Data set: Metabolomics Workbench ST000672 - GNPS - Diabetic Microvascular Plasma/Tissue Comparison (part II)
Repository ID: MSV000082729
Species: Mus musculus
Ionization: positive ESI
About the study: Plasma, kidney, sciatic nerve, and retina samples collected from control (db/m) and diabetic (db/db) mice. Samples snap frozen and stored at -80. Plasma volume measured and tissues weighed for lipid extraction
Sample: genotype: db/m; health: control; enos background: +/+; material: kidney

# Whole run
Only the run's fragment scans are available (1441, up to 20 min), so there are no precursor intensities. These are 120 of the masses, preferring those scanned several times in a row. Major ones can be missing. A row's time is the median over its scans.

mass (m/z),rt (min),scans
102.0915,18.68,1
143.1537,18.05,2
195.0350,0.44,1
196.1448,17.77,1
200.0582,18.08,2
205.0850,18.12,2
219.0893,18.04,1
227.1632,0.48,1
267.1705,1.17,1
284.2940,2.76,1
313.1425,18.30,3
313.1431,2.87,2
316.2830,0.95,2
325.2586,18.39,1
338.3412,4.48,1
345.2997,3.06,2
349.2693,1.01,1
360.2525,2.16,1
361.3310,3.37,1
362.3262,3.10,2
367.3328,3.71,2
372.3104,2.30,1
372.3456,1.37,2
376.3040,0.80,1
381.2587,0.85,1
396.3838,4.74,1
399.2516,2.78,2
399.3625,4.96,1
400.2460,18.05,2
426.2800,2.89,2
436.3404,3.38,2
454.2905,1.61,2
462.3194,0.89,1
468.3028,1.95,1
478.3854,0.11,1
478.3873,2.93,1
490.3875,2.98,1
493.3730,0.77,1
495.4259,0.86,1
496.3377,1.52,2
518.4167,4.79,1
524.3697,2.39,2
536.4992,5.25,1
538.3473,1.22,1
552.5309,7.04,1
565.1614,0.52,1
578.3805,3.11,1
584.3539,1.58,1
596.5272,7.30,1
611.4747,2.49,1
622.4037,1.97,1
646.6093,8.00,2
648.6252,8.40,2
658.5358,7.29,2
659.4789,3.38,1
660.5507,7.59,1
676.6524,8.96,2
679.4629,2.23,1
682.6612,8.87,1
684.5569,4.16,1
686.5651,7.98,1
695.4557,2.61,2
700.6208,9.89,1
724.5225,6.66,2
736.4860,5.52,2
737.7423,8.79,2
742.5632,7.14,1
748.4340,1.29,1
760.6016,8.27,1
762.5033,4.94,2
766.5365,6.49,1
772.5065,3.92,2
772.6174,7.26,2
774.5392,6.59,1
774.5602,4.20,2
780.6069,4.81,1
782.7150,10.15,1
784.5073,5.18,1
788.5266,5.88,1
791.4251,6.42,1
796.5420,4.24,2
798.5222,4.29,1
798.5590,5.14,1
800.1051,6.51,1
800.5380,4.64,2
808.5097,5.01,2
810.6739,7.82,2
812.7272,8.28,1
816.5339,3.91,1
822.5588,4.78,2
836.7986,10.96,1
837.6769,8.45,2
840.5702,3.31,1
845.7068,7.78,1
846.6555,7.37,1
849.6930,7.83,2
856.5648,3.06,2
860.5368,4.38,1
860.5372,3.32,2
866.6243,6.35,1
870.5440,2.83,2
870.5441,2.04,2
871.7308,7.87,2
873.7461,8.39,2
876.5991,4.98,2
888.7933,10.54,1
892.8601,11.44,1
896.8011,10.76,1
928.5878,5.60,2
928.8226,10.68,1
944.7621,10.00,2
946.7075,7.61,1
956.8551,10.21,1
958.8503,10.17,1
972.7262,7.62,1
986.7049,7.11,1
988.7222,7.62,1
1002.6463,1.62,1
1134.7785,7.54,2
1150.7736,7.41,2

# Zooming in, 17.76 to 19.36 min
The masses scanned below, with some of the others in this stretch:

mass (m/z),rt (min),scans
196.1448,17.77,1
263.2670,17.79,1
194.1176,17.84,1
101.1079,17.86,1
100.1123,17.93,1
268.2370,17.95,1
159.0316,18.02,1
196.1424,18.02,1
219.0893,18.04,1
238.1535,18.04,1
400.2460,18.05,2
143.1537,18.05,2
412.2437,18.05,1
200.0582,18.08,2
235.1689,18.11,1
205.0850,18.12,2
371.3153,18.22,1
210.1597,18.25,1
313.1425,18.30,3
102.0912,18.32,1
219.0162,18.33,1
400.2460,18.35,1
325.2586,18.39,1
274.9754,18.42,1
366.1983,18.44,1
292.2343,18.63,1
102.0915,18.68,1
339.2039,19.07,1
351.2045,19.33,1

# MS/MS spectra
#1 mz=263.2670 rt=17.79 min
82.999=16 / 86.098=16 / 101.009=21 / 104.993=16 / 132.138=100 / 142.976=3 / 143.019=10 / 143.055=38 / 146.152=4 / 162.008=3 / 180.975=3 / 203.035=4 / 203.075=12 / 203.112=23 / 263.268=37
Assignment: Ion formula probably C14H35N2O2+. Another ion of the same compound would help confirm this.

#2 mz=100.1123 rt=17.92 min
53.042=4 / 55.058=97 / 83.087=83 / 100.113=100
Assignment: Ion formula C6H14N+; adduct and structure open.

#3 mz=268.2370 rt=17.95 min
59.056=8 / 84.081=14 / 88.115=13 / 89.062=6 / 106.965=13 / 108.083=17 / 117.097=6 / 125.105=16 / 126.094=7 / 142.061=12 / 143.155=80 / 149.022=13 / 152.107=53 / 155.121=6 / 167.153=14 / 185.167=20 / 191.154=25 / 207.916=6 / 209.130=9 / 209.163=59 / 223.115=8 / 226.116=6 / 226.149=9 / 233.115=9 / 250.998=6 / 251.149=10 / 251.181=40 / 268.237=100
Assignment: By mass alone: 143.155 C8H19N2+, 84.081 C5H10N+. Tentative formulas, best first: C15H30N3O+ 0.17.

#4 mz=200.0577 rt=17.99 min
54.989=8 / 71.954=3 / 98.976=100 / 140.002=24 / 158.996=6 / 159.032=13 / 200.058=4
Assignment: Likely calcium adduct ion: CaC7H14NO3+.

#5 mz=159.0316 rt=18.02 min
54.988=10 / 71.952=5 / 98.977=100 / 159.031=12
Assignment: Reads as inorganic or metal-containing ion.

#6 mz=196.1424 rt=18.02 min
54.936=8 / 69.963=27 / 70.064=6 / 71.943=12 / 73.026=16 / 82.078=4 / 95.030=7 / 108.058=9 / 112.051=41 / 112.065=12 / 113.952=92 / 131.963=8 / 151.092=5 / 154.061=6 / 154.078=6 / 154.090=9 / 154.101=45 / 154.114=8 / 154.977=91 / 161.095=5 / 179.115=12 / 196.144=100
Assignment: Ion formula probably C10H18N3O+. Another ion of the same compound would help confirm this. Much of the strong signal is not assigned to this ion.

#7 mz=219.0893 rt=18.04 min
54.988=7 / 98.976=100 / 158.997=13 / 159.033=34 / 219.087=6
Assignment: Reads as metal adduct ion.

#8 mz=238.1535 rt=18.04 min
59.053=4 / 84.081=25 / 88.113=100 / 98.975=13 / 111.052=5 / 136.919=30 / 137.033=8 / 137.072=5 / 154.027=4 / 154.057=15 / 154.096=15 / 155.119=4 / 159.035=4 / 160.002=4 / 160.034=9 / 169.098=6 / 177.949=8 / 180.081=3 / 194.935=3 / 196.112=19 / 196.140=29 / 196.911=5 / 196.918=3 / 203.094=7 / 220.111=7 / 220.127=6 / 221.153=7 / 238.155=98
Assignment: Ion formula probably C12H20N3O2+. Another ion of the same compound would help confirm this.
Peak formulas, by exact mass: 238.155 C12H20N3O2+ (precursor); 169.098 C8H13N2O2+; 137.072 C7H9N2O+; 137.033 C6H5N2O2+; 88.113 C5H14N+; 84.081 C5H10N+

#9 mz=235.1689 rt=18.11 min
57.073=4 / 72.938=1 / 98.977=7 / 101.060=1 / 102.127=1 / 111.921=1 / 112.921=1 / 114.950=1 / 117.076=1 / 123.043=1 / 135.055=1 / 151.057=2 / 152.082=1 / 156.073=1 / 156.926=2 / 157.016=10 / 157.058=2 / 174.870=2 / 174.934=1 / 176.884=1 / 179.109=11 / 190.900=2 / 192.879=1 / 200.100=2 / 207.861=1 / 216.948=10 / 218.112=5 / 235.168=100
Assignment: Ion formula probably C15H23O2+. A better scan would help confirm this.

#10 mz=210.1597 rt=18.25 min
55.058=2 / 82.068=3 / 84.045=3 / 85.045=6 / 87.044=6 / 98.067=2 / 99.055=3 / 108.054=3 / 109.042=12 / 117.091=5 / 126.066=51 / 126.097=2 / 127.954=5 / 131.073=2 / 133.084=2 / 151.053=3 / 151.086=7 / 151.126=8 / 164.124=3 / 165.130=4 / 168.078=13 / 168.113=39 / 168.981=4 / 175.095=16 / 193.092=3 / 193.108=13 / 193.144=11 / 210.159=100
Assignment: Ion C11H20N3O+, likely [M+H]+ of C11H19N3O; structure open.
Peak formulas, by exact mass: 210.159 C11H20N3O+ (precursor); 168.113 C8H14N3O+; 151.086 C8H11N2O+; 126.066 C5H8N3O+; 108.054 C5H6N3+; 99.055 C4H7N2O+; 84.045 C4H6NO+

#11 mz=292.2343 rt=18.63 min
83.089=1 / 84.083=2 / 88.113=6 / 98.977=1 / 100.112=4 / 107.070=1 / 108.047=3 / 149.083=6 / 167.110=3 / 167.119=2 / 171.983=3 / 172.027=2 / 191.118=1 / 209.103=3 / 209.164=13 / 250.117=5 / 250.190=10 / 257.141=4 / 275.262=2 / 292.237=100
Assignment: Neutral losses: C3H6 to 250.190. By mass alone: 100.112 C6H14N+, 88.113 C5H14N+. Tentative formulas, best first: C17H30N3O+ 0.10.

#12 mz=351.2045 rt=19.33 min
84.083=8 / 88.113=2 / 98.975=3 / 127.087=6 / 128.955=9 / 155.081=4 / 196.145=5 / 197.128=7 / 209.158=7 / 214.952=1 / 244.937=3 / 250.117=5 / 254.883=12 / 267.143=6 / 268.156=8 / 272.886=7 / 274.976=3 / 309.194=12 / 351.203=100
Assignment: Neutral losses: C2H2O to 309.194. By mass alone: 88.113 C5H14N+.

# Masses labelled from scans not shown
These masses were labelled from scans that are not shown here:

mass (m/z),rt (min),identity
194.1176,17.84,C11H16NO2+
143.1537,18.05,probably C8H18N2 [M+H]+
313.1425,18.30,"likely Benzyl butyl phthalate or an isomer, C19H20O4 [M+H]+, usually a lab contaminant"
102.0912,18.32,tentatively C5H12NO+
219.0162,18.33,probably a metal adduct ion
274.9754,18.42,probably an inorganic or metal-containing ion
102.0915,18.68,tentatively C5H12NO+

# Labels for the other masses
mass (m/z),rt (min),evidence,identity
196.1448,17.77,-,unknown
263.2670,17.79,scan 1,tentatively C14H35N2O2+
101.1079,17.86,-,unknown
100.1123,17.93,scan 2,probably C6H14N+
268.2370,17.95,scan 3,unknown
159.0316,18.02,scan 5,probably an inorganic or metal-containing ion
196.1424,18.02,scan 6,tentatively C10H18N3O+ (the spectrum may be mixed)
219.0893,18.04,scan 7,probably a metal adduct ion
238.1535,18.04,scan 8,tentatively C12H20N3O2+
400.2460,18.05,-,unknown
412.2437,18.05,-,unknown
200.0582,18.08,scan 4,probably a calcium adduct ion
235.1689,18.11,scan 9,tentatively C15H23O2+
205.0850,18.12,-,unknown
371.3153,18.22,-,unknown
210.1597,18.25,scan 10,probably C11H19N3O [M+H]+
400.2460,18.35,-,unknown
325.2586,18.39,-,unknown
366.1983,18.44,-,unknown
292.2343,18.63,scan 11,unknown
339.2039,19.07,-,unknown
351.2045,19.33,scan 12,unknown